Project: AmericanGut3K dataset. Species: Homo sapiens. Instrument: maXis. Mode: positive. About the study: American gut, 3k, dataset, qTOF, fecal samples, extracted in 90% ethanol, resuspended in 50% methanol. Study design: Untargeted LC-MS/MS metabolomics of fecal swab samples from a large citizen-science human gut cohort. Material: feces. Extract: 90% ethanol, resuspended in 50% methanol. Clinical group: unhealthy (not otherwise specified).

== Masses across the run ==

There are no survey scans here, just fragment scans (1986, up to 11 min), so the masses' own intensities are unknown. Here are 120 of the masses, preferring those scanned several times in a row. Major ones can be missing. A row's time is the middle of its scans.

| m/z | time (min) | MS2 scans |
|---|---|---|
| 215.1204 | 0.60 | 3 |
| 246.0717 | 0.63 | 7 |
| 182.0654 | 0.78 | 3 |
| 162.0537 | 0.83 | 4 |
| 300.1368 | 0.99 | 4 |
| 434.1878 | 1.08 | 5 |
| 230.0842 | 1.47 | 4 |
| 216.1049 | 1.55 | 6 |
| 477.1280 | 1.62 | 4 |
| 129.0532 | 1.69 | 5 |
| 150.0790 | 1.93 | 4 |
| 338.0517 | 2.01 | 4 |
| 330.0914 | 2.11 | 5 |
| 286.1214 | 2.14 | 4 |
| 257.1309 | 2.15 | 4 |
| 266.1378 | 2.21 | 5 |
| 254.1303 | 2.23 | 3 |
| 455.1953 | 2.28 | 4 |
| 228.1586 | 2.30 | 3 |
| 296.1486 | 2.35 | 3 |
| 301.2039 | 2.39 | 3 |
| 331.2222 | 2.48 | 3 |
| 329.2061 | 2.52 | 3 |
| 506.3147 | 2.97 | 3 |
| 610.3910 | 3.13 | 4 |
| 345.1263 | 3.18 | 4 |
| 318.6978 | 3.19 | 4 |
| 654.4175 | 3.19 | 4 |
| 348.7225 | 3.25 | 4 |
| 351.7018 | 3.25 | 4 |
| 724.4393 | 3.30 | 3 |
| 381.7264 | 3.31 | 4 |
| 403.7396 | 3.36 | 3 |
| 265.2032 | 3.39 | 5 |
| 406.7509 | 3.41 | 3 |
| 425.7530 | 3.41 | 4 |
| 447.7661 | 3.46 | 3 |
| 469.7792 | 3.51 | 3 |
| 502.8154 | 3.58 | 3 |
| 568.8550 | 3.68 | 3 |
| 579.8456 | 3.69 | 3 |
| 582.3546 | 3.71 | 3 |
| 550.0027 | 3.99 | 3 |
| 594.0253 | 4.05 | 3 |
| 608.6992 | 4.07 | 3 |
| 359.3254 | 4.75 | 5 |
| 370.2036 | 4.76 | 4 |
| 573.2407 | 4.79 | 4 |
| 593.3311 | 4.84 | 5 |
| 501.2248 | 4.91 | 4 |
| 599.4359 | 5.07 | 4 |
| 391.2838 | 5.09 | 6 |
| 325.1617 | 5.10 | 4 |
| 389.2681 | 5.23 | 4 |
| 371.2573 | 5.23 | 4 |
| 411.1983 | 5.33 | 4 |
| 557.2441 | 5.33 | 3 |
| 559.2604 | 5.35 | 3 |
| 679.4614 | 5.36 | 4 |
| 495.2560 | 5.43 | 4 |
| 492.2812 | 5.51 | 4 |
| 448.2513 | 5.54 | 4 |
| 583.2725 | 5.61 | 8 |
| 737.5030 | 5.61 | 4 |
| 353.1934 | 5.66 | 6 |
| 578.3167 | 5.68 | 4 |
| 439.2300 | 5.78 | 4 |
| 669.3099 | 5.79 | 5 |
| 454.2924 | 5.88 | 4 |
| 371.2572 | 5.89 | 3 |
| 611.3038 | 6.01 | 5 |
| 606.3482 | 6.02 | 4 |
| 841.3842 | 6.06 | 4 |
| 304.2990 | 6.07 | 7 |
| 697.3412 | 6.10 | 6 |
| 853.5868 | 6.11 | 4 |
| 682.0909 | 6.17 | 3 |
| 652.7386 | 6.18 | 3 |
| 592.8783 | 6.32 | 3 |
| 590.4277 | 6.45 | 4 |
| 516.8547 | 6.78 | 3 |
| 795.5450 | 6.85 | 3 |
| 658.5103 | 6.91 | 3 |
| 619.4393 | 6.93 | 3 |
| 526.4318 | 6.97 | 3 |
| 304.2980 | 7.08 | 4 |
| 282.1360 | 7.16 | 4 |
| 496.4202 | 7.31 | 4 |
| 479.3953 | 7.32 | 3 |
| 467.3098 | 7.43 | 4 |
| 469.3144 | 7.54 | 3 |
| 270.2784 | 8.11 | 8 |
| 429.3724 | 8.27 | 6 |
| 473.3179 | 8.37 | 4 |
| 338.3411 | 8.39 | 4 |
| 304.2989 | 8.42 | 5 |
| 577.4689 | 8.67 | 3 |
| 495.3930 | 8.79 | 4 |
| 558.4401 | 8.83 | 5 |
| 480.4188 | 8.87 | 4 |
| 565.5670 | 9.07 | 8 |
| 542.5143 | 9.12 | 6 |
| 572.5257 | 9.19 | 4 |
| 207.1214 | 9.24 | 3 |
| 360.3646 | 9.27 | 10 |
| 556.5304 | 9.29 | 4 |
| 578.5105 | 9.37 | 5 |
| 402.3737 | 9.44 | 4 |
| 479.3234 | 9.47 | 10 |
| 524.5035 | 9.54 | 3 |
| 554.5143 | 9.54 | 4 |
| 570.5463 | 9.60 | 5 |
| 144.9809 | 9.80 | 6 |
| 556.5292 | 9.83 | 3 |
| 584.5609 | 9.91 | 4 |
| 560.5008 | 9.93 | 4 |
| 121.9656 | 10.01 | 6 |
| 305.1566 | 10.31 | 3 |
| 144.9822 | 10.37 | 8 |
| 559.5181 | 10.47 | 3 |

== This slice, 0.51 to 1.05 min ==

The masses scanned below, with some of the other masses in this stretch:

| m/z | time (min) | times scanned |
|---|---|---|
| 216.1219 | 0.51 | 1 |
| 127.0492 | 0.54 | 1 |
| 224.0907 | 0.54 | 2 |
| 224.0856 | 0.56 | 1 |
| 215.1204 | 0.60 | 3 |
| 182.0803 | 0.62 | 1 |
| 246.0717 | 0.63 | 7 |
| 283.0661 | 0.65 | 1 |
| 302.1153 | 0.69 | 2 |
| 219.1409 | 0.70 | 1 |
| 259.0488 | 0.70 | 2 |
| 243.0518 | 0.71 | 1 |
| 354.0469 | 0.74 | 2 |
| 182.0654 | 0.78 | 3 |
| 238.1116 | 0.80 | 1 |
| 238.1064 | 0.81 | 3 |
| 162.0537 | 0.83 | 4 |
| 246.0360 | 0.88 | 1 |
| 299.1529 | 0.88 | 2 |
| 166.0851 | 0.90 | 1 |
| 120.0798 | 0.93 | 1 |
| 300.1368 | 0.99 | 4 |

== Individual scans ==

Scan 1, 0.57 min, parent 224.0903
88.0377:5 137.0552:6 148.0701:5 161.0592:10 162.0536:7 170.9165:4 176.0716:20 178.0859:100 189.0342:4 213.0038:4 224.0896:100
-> Ion formula probably C11H14NO4+.
Peak assignments: 161.0592: C10H9O2+; 162.0536: C9H8NO2+; 178.0859: C10H12NO2+; 224.0896: C11H14NO4+ precursor

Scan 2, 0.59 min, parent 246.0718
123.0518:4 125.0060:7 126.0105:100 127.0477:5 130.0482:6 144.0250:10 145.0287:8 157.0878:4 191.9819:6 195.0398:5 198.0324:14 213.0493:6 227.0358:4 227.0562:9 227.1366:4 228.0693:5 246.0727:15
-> Ion formula probably C11H13NNaO4+. Another ion of the same compound would help confirm this.
Peak assignments: 130.0482: C3H9NNaO3+; 145.0287: C9H5O2+; 246.0727: C11H13NNaO4+ precursor

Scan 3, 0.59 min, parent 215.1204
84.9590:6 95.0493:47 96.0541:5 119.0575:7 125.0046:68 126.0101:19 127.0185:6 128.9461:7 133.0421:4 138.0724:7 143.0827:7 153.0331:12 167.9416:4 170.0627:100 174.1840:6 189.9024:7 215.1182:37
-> Ion formula probably C10H19N2OS+. The call may need more than this one scan.
Peak assignments: 95.0493: C6H7O+; 133.0421: C4H9N2OS+; 170.0627: C8H12NOS+; 215.1182: C10H19N2OS+ precursor
Chance of each structure for C10H18N2OS [M+H]+: CN(C)Cc1ccc(CSCCN)o1, p=0.26; not listed, p=0.74

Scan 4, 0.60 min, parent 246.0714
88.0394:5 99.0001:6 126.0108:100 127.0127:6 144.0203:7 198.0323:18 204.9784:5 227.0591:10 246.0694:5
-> Probably not a sample metabolite as such: iron adduct ion, FeC10H22OS+.

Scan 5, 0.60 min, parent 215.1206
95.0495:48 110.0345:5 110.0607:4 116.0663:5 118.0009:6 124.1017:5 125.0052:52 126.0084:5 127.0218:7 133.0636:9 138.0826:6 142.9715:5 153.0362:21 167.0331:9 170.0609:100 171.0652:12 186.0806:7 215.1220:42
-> Ion formula probably C10H19N2OS+. The call may need more than this one scan. Much of the strong signal is not assigned to this ion.

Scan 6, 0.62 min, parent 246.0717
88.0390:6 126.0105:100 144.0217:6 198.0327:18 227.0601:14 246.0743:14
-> Probably not a sample metabolite as such: iron adduct ion, FeC10H22OS+.

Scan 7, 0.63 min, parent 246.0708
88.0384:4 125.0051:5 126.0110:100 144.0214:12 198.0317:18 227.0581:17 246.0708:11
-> Probably not a sample metabolite as such: iron adduct ion, FeC10H22OS+.

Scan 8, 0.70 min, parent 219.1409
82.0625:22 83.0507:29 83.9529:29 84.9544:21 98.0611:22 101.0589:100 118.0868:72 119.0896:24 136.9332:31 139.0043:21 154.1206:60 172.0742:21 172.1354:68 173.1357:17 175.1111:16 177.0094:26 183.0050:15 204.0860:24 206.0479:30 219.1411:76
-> Neutral losses: CH2O2 to 173.1357. No formula scored well. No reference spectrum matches.

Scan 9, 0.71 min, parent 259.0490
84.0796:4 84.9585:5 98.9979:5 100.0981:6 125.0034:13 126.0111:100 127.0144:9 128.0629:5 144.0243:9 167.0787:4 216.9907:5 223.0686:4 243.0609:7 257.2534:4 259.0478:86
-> Ranked ion formulas (unconfirmed): C8H11N4O4S+ 0.12. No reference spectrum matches.

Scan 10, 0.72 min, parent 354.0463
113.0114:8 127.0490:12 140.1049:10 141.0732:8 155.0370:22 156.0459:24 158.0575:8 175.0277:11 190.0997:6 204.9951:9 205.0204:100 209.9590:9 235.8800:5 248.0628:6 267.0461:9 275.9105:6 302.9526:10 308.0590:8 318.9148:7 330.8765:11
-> [M+H]+ of C8H15N7O3S3, probably Famotidine sulfoxide, NC(N)=Nc1nc(CS(=O)CCC(N)=NS(N)(=O)=O)cs1. Class: Azoles.
Peak assignments: 127.0490: C5H7N2O2+; 156.0459: C5H8N4S+•; 175.0277: C4H7N4O2S+; 205.0204: C5H9N4OS2+ (piece *S(=O)Cc1csc(N=C(N)N)n1); 248.0628: C7H14N5OS2+; 308.0590: C7H14N7O3S2+
Chance of each structure for C8H15N7O3S3 [M+H]+: Famotidine sulfoxide, NC(N)=Nc1nc(CS(=O)CCC(N)=NS(N)(=O)=O)cs1, p=0.70; not listed, p=0.30

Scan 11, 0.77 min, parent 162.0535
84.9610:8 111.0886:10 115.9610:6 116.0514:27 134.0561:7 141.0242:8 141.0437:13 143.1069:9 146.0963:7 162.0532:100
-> Ion formula probably C7H9NNaO2+. A better scan would help confirm this.

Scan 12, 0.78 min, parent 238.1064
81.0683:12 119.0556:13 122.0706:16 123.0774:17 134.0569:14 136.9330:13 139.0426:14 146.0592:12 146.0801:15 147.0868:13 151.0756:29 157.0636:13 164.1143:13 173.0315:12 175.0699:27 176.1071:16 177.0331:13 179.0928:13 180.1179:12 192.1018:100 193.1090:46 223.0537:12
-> Neutral losses: CH2O2 to 192.1018. Ranked ion formulas (unconfirmed): C12H16NO4+ 0.82. The first would be C12H15NO4 as [M+H]+. Assuming C12H16NO4+: fragment formulas: 192.1018 C11H14NO2+, 176.1071 C11H14NO+, 157.0636 C11H9O+, 151.0756 C9H11O2+, 146.0801 C6H12NO3+, 146.0592 C9H8NO+. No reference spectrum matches.

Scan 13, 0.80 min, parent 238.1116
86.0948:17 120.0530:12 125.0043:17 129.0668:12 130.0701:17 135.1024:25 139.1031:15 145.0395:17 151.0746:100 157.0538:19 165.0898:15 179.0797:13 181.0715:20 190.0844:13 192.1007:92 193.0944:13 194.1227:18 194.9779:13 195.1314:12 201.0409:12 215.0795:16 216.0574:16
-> Neutral losses: CO2 to 194.1227. No formula scored well. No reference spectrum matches.

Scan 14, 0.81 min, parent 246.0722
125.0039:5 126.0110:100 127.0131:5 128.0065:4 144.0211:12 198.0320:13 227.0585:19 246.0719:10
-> Probably not a sample metabolite as such: iron adduct ion, FeC10H22OS+.

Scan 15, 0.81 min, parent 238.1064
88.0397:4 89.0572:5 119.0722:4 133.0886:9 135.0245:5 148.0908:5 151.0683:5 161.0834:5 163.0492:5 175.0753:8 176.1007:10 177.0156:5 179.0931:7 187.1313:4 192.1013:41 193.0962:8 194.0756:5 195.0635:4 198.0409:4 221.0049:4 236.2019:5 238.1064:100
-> Composition C12H16NO4+; not identified further. A better scan would help confirm this.
Peak assignments: 88.0397: C3H6NO2+; 119.0722: C8H9N+•; 133.0886: C9H11N+•; 161.0834: C10H11NO+•; 175.0753: C11H11O2+; 179.0931: C10H13NO2+•; 192.1013: C11H14NO2+; 238.1064: C12H16NO4+ precursor

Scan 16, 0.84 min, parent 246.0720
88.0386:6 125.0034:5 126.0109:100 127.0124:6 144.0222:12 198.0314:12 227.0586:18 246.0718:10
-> Probably not a sample metabolite as such: iron adduct ion, FeC10H22OS+.

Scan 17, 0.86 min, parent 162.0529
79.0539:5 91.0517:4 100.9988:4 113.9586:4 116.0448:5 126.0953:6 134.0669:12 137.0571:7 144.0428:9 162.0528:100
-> Ion formula probably C7H9NNaO2+.

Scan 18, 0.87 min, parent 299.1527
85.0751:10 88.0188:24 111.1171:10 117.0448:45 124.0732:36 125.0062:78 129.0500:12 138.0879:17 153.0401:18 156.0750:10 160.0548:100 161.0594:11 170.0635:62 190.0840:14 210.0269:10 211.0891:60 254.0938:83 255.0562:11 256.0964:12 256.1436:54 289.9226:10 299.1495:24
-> Neutral losses: C2H7N to 254.0938. Low-mass fragments fit 111.1171 C8H15+, 85.0751 C4H9N2+. No formula scored well. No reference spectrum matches.

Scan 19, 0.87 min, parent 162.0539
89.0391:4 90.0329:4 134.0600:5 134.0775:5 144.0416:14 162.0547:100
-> Ion formula probably C9H8NO2+.

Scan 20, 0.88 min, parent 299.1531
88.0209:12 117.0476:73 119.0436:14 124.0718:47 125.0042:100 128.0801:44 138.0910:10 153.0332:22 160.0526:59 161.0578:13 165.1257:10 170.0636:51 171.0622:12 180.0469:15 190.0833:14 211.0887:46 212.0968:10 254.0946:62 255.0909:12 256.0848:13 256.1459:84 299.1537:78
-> Neutral losses: HNCO to 256.1459, C2H7N to 254.0946. No formula scored well. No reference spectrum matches.

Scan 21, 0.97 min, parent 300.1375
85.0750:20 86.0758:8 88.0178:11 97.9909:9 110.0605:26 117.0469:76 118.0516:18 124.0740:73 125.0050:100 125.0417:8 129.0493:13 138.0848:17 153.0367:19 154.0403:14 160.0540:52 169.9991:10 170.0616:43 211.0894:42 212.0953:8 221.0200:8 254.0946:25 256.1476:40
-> Likely formula C13H21N3O3S ([M+H]+, ion C13H22N3O3S+). A better scan would help confirm this.
Peak assignments: 85.0750: C4H9N2+; 110.0605: C6H8NO+; 117.0469: C4H9N2S+; 125.0050: C6H5OS+; 125.0417: C7H9S+; 153.0367: C8H9OS+; 160.0540: C5H10N3OS+; 211.0894: C10H15N2OS+; 254.0946: C11H16N3O2S+; 256.1476: C12H22N3OS+

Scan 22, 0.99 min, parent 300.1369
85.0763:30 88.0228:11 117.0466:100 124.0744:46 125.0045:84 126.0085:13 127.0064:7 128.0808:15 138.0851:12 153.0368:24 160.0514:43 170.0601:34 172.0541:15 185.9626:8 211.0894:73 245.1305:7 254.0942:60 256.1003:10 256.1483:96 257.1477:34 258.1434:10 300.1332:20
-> Neutral losses: C2H6O to 254.0942, C6H10O5 to 138.0851. Low-mass fragments fit 128.0808 C5H10N3O+, 85.0763 C4H9N2+. No formula scored well. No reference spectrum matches.

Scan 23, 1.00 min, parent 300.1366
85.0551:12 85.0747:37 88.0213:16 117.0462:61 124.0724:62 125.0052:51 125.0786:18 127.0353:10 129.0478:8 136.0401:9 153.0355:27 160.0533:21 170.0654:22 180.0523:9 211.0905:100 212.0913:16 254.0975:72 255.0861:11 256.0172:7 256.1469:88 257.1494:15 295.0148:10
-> Neutral losses: CO2 to 256.1469. No formula scored well. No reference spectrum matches.

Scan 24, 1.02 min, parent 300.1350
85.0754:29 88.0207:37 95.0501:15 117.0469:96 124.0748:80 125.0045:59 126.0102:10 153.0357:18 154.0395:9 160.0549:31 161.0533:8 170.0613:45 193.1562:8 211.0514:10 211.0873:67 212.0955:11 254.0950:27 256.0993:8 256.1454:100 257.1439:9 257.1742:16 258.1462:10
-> Likely formula C13H21N3O3S ([M+H]+, ion C13H22N3O3S+).
Peak assignments: 85.0754: C4H9N2+; 88.0207: C3H6NS+; 117.0469: C4H9N2S+; 124.0748: C7H10NO+; 125.0045: C6H5OS+; 153.0357: C8H9OS+; 254.0950: C11H16N3O2S+

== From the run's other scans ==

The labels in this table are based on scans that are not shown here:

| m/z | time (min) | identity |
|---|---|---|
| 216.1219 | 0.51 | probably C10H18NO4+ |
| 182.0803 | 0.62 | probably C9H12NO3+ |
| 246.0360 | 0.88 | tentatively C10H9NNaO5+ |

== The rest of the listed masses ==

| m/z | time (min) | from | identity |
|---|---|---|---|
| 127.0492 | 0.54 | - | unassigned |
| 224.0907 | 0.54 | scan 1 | tentatively C11H14NO4+ |
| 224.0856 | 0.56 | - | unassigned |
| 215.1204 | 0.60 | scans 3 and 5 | tentatively C10H19N2OS+ |
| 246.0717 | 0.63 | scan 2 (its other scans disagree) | tentatively C11H13NNaO4+ |
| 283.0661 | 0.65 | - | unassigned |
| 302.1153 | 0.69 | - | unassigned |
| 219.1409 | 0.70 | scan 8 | unassigned |
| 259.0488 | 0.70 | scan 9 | unassigned |
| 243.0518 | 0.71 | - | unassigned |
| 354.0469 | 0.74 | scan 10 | likely Famotidine sulfoxide, C8H15N7O3S3 [M+H]+ |
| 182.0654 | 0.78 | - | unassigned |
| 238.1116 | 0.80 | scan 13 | unassigned |
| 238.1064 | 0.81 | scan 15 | probably C12H16NO4+ |
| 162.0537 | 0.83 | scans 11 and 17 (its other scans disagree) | tentatively C7H9NNaO2+ |
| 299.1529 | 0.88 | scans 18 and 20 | unassigned |
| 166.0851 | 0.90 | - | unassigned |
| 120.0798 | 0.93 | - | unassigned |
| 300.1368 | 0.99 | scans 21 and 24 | probably C13H21N3O3S [M+H]+ |